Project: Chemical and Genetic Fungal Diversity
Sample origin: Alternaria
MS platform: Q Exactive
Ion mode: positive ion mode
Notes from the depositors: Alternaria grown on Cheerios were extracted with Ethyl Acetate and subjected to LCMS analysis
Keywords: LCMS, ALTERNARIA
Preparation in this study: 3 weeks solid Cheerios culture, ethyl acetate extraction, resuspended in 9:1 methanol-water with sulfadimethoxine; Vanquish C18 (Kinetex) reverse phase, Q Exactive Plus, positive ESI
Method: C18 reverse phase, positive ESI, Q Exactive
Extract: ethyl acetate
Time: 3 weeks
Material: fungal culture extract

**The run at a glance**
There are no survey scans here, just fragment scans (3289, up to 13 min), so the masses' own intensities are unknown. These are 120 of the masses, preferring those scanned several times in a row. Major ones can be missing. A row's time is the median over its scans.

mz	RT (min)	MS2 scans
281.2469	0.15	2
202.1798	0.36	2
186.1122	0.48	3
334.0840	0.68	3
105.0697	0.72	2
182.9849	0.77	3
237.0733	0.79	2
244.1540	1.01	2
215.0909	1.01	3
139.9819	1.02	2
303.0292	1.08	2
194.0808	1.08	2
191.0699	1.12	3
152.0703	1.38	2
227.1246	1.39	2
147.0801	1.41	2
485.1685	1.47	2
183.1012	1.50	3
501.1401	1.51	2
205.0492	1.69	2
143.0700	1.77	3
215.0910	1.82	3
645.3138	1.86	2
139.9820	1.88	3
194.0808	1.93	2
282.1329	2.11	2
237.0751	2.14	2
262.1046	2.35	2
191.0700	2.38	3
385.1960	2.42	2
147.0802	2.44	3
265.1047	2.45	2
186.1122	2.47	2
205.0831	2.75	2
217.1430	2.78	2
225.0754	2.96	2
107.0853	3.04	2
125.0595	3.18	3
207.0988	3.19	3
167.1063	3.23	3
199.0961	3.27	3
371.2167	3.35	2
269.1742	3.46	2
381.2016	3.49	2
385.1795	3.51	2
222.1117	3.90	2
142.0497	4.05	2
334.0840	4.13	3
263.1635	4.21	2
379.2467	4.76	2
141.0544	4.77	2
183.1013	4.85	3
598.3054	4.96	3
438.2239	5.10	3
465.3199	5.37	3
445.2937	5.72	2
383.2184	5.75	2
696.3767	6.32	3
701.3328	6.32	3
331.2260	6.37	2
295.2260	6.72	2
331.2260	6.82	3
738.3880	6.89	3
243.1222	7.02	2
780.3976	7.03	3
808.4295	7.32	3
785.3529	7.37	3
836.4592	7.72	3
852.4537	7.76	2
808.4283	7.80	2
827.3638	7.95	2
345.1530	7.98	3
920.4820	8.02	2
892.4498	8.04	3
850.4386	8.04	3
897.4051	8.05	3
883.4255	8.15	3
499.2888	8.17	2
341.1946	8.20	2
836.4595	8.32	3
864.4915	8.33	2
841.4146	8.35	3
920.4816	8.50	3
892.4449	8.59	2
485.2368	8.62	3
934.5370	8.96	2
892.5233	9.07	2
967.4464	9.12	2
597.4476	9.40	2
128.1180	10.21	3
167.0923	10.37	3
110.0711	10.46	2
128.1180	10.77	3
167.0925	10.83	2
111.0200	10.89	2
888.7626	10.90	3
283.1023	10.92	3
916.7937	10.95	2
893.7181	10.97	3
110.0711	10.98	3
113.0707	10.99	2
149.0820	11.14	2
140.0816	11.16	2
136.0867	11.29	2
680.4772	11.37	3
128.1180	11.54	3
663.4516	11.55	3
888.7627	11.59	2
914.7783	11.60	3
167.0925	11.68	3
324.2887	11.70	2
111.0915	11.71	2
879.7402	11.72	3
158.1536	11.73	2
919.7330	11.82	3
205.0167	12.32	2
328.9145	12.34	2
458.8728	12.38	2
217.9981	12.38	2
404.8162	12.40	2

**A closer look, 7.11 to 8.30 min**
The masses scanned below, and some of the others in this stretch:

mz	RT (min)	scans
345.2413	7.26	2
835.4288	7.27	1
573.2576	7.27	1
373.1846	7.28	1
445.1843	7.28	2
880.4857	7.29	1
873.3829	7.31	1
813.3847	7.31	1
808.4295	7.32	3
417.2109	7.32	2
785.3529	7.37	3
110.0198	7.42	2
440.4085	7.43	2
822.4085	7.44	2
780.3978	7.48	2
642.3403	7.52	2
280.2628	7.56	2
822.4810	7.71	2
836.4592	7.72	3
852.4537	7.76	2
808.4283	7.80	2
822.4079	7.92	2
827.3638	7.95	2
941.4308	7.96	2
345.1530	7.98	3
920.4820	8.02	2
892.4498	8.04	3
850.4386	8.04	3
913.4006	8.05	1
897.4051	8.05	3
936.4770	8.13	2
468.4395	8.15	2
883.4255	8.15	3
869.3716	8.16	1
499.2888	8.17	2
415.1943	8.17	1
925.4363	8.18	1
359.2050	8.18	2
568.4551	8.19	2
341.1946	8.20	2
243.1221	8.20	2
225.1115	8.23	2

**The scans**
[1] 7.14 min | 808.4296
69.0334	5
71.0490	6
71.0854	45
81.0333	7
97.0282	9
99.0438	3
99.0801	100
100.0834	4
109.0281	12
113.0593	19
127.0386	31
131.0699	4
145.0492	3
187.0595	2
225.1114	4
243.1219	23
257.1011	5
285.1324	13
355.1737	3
Likely formula C38H62O17 ([M+NH4]+, ion C38H66NO17+).
Fragment ions: 69.0334 C4H5O+; 71.0490 C4H7O+; 71.0854 C5H11+; 81.0333 C5H5O+; 97.0282 C5H5O2+; 99.0801 C6H11O+; 109.0281 C6H5O2+; 113.0593 C6H9O2+; 127.0386 C6H7O3+; 243.1219 C12H19O5+; 257.1011 C12H17O6+; 285.1324 C14H21O6+

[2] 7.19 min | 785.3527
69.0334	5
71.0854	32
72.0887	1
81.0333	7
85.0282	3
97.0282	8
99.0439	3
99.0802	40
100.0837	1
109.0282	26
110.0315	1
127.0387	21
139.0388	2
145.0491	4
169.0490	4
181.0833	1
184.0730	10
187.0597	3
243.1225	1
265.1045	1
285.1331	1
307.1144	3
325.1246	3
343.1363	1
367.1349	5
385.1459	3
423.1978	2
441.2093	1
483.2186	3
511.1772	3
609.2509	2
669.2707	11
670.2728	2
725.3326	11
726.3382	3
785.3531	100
Likely formula C36H58O17 ([M+Na]+, ion C36H58NaO17+).
Fragment ions: 69.0334 C4H5O+; 71.0854 C5H11+; 81.0333 C5H5O+; 85.0282 C4H5O2+; 97.0282 C5H5O2+; 99.0439 C5H7O2+; 99.0802 C6H11O+; 109.0282 C6H5O2+; 127.0387 C6H7O3+; 139.0388 C7H7O3+; 145.0491 C6H9O4+; 169.0490 C8H9O4+; 187.0597 C8H11O5+; 307.1144 C14H20NaO6+; 325.1246 C14H22NaO7+; 367.1349 C16H24NaO8+; 385.1459 C16H26NaO9+; 423.1978 C20H32NaO8+; 483.2186 C22H36NaO10+; 511.1772 C22H32NaO12+; 609.2509 C28H42NaO13+; 669.2707 C30H46NaO15+; 725.3326 C34H54NaO15+ (loss of C2H4O2); 785.3531 C36H58NaO17+ (precursor)

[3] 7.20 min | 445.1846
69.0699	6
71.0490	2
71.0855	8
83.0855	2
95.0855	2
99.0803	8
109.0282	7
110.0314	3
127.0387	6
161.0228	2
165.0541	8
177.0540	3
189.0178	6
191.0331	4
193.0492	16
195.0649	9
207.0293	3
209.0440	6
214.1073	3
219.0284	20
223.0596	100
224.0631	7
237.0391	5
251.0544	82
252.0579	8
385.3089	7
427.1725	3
Likely formula C24H28O8 ([M+H]+, ion C24H29O8+).
Fragment ions: 69.0699 C5H9+; 71.0855 C5H11+; 99.0803 C6H11O+; 109.0282 C6H5O2+; 127.0387 C6H7O3+; 165.0541 C9H9O3+; 193.0492 C10H9O4+; 195.0649 C10H11O4+; 209.0440 C10H9O5+; 219.0284 C11H7O5+; 223.0596 C11H11O5+; 237.0391 C11H9O6+; 251.0544 C12H11O6+

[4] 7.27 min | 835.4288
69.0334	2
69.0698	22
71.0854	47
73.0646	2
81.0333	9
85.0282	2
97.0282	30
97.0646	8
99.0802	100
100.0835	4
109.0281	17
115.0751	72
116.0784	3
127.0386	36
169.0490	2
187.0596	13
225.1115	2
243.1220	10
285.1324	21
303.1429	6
Ion formula probably C40H67O18+.
Fragment ions: 69.0698 C5H9+; 71.0854 C5H11+; 81.0333 C5H5O+; 97.0282 C5H5O2+; 97.0646 C6H9O+; 99.0802 C6H11O+; 109.0281 C6H5O2+; 115.0751 C6H11O2+; 127.0386 C6H7O3+; 187.0596 C8H11O5+; 243.1220 C12H19O5+; 285.1324 C14H21O6+; 303.1429 C14H23O7+

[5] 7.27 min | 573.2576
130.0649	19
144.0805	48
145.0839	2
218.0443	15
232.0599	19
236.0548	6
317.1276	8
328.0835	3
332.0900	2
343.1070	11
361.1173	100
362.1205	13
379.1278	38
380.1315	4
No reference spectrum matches. Formula candidates: C25H41N4O9S+, score 0.09. By mass alone: 144.0805 C10H10N+, 130.0649 C9H8N+. Often a marker: 130.0649 (indole methylene); isomers are possible.

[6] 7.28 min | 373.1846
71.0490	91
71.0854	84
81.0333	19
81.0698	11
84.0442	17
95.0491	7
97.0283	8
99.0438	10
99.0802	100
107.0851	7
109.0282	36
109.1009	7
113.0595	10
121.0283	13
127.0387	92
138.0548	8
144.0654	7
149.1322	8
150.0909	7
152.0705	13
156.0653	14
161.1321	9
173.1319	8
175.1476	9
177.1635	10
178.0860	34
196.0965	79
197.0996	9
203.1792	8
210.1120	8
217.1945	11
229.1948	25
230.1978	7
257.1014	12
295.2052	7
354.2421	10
Ion formula probably C18H29O8+. A better scan would help confirm this.
Fragment ions: 71.0490 C4H7O+; 71.0854 C5H11+; 81.0333 C5H5O+; 81.0698 C6H9+; 95.0491 C6H7O+; 97.0283 C5H5O2+; 99.0438 C5H7O2+; 99.0802 C6H11O+; 107.0851 C8H11+; 109.0282 C6H5O2+; 109.1009 C8H13+; 113.0595 C6H9O2+; 121.0283 C7H5O2+; 127.0387 C6H7O3+; 149.1322 C11H17+; 161.1321 C12H17+; 173.1319 C13H17+; 175.1476 C13H19+; 177.1635 C13H21+; 203.1792 C15H23+; 217.1945 C16H25+; 257.1014 C12H17O6+

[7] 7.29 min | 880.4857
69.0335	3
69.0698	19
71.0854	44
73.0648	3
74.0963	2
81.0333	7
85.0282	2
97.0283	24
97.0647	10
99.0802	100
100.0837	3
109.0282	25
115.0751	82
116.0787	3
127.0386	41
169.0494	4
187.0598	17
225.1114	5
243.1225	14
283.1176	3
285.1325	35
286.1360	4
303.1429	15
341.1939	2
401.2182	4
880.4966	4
Ion formula probably C42H74NO18+.
Fragment ions: 69.0698 C5H9+; 71.0854 C5H11+; 81.0333 C5H5O+; 97.0283 C5H5O2+; 97.0647 C6H9O+; 99.0802 C6H11O+; 109.0282 C6H5O2+; 115.0751 C6H11O2+; 127.0386 C6H7O3+; 169.0494 C8H9O4+; 187.0598 C8H11O5+; 225.1114 C12H17O4+; 243.1225 C12H19O5+; 285.1325 C14H21O6+; 303.1429 C14H23O7+; 880.4966 C42H74NO18+ (precursor)

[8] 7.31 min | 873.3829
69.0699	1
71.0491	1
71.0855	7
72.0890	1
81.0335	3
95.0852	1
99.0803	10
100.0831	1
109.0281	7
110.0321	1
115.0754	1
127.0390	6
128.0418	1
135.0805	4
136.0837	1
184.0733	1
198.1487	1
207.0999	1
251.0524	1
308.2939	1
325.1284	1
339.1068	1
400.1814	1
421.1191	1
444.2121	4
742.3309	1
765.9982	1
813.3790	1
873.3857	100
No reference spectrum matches. No formula scored well. By mass alone: 135.0805 C9H11O+, 127.0390 C6H7O3+, 115.0754 C6H11O2+, 109.0281 C6H5O2+, 99.0803 C6H11O+, 95.0852 C7H11+, 81.0335 C5H5O+, 71.0855 C5H11+, 71.0491 C4H7O+, 69.0699 C5H9+.

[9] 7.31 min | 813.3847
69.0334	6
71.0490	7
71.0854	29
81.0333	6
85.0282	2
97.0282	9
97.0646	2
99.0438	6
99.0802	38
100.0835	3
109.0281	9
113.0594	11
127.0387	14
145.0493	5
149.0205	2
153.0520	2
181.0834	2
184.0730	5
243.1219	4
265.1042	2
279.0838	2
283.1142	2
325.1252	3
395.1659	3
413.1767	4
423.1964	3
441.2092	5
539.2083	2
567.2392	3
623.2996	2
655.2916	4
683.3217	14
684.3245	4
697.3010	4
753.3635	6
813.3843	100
Comes out with scan 1, and together they fit one molecule, C38H62O17, as [M+NH4]+ there and [M+Na]+ here. That would make the ion C38H62NaO17+.
Fragment ions: 69.0334 C4H5O+; 71.0490 C4H7O+; 71.0854 C5H11+; 81.0333 C5H5O+; 85.0282 C4H5O2+; 97.0282 C5H5O2+; 97.0646 C6H9O+; 99.0438 C5H7O2+; 99.0802 C6H11O+; 109.0281 C6H5O2+; 113.0594 C6H9O2+; 127.0387 C6H7O3+; 145.0493 C6H9O4+; 149.0205 C6H6NaO3+; 153.0520 C6H10NaO3+; 181.0834 C8H14NaO3+; 243.1219 C12H19O5+; 265.1042 C12H18NaO5+; 279.0838 C12H16NaO6+; 283.1142 C12H20NaO6+; 325.1252 C14H22NaO7+; 395.1659 C18H28NaO8+; 413.1767 C18H30NaO9+; 441.2092 C20H34NaO9+; 539.2083 C24H36NaO12+; 567.2392 C26H40NaO12+; 655.2916 C30H48NaO14+; 683.3217 C32H52NaO14+; 697.3010 C32H50NaO15+; 753.3635 C36H58NaO15+ (loss of C2H4O2); 813.3843 C38H62NaO17+ (precursor)

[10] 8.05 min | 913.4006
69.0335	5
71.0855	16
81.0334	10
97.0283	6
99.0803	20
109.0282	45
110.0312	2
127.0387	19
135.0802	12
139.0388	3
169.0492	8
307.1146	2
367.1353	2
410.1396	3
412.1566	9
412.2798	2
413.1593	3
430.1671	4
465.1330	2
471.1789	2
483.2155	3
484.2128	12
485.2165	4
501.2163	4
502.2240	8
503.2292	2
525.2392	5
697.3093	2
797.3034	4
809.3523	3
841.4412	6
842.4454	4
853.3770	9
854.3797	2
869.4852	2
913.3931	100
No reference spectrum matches. No formula scored well. By mass alone: 169.0492 C8H9O4+, 139.0388 C7H7O3+, 135.0802 C9H11O+, 127.0387 C6H7O3+, 109.0282 C6H5O2+, 99.0803 C6H11O+, 97.0283 C5H5O2+, 81.0334 C5H5O+, 71.0855 C5H11+, 69.0335 C4H5O+.

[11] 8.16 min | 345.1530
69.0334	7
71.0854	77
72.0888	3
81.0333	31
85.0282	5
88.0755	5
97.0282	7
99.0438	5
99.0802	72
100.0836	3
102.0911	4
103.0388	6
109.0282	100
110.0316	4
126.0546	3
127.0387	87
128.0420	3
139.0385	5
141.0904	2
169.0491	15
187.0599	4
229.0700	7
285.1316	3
Ion formula probably C16H25O8+.
Fragment ions: 69.0334 C4H5O+; 71.0854 C5H11+; 81.0333 C5H5O+; 85.0282 C4H5O2+; 97.0282 C5H5O2+; 99.0438 C5H7O2+; 99.0802 C6H11O+; 103.0388 C4H7O3+; 109.0282 C6H5O2+; 127.0387 C6H7O3+; 139.0385 C7H7O3+; 169.0491 C8H9O4+; 229.0700 C10H13O6+

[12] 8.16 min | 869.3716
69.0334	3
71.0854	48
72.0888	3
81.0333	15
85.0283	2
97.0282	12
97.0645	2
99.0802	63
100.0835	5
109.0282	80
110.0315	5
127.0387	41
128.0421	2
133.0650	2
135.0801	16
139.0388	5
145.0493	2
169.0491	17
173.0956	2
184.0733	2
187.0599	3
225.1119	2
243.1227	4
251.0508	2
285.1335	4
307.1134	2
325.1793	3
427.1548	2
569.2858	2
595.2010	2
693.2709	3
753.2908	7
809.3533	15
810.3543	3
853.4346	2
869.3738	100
Tentatively CCC(C)CC(=O)OC1C(COC(C)=O)OC(OC2(COC(C)=O)OC(COC(C)=O)C(OC(C)=O)C2OC(C)=O)C(OC(=O)CC(C)CC)C1OC(=O)CC(C)CC or a related isomer (C40H62O19, [M+Na]+).
Fragment ions: 71.0854 C5H11+; 81.0333 C5H5O+; 97.0282 C5H5O2+; 99.0802 C6H11O+; 109.0282 C6H5O2+; 127.0387 C6H7O3+; 135.0801 C9H11O+; 139.0388 C7H7O3+; 169.0491 C8H9O4+; 187.0599 C8H11O5+; 243.1227 C12H19O5+; 285.1335 C14H21O6+; 325.1793 C21H25O3+; 753.2908 C34H50NaO17+; 809.3533 C38H58NaO17+ (loss of C2H4O2); 869.3738 C40H62NaO19+ (precursor)

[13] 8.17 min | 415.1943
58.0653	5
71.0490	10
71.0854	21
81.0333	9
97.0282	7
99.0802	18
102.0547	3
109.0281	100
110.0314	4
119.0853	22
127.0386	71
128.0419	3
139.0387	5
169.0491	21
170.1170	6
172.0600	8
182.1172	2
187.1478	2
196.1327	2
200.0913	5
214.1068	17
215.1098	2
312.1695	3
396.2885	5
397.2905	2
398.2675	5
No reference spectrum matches. No formula scored well. By mass alone: 172.0600 C7H10NO4+, 170.1170 C9H16NO2+, 169.0491 C8H9O4+, 127.0386 C6H7O3+, 119.0853 C9H11+, 109.0281 C6H5O2+, 99.0802 C6H11O+, 97.0282 C5H5O2+, 81.0333 C5H5O+, 71.0854 C5H11+, 71.0490 C4H7O+.

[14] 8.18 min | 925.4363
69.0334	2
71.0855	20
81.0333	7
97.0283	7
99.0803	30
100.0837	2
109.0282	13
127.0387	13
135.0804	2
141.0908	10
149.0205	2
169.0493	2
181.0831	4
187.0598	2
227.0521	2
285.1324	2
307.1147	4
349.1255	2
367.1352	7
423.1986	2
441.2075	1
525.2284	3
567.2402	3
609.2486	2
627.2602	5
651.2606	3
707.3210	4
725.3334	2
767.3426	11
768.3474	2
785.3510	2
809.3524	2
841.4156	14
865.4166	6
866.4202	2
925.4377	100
Ion formula probably C44H70NaO19+.
Fragment ions: 69.0334 C4H5O+; 71.0855 C5H11+; 81.0333 C5H5O+; 97.0283 C5H5O2+; 99.0803 C6H11O+; 109.0282 C6H5O2+; 127.0387 C6H7O3+; 135.0804 C9H11O+; 141.0908 C8H13O2+; 149.0205 C6H6NaO3+; 169.0493 C8H9O4+; 181.0831 C8H14NaO3+; 187.0598 C8H11O5+; 227.0521 C8H12NaO6+; 285.1324 C14H21O6+; 307.1147 C14H20NaO6+; 349.1255 C16H22NaO7+; 367.1352 C16H24NaO8+; 423.1986 C20H32NaO8+; 441.2075 C20H34NaO9+; 525.2284 C24H38NaO11+; 567.2402 C26H40NaO12+; 609.2486 C28H42NaO13+; 627.2602 C28H44NaO14+; 651.2606 C30H44NaO14+; 707.3210 C34H52NaO14+; 725.3334 C34H54NaO15+; 767.3426 C36H56NaO16+; 809.3524 C38H58NaO17+; 841.4156 C40H66NaO17+ (loss of C4H4O2); 865.4166 C42H66NaO17+ (loss of C2H4O2); 925.4377 C44H70NaO19+ (precursor)

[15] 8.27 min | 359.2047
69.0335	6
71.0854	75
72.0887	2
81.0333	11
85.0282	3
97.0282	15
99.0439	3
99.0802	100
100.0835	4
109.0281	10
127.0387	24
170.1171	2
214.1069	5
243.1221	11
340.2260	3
Ion formula probably C18H31O7+. A better scan would help confirm this.
Fragment ions: 69.0335 C4H5O+; 71.0854 C5H11+; 81.0333 C5H5O+; 97.0282 C5H5O2+; 99.0802 C6H11O+; 109.0281 C6H5O2+; 127.0387 C6H7O3+; 243.1221 C12H19O5+

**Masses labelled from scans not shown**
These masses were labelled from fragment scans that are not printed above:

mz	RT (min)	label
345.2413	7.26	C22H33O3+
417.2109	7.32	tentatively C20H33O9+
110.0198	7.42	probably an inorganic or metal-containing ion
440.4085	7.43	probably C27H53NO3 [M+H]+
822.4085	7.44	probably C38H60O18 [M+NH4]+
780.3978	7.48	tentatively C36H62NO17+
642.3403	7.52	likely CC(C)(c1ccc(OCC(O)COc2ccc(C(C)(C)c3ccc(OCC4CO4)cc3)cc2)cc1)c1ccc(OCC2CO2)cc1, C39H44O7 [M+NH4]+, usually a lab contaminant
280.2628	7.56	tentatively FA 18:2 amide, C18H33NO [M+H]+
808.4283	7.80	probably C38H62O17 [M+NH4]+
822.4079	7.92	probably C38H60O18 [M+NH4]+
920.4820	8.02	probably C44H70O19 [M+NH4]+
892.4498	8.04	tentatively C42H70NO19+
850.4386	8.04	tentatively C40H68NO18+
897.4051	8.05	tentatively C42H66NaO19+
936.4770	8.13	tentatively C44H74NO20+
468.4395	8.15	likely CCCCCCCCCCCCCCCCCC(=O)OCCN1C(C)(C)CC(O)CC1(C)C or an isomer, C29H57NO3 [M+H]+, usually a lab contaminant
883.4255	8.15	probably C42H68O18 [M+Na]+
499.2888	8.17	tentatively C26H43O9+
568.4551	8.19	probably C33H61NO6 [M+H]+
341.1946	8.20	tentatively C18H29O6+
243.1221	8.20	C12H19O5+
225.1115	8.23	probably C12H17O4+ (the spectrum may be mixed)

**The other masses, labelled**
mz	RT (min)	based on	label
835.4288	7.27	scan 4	tentatively C40H67O18+
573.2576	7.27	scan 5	unlabelled
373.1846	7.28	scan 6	tentatively C18H29O8+
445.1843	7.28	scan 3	probably C24H28O8 [M+H]+
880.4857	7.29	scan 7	tentatively C42H74NO18+
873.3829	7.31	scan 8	unlabelled
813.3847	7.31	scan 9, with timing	probably [M+Na]+ of the molecule that gives 808.4295 (C38H62O17)
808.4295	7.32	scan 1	probably C38H62O17 [M+NH4]+
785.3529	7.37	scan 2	probably C36H58O17 [M+Na]+
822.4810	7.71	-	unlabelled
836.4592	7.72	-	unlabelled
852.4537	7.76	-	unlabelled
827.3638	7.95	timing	probably [M+Na]+ of the molecule that gives 822.4079 (C38H60O18)
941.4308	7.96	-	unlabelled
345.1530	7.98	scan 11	tentatively C16H25O8+
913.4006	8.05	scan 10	unlabelled
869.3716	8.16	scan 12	tentatively CCC(C)CC(=O)OC1C(COC(C)=O)OC(OC2(COC(C)=O)OC(COC(C)=O)C(OC(C)=O)C2OC(C)=O)C(OC(=O)CC(C)CC)C1OC(=O)CC(C)CC or an isomer, C40H62O19 [M+Na]+
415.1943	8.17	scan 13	unlabelled
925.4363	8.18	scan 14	tentatively C44H70NaO19+
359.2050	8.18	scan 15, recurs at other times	tentatively C18H31O7+ (perhaps background, or a peak's tail)

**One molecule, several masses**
- At 7.32 min, 2 masses probably come from one molecule, C38H62O17: 808.4295 [M+NH4]+ and 813.3847 [M+Na]+.
- At 7.92 min, 2 masses probably come from one molecule, C38H60O18: 822.4079 [M+NH4]+ and 827.3638 [M+Na]+.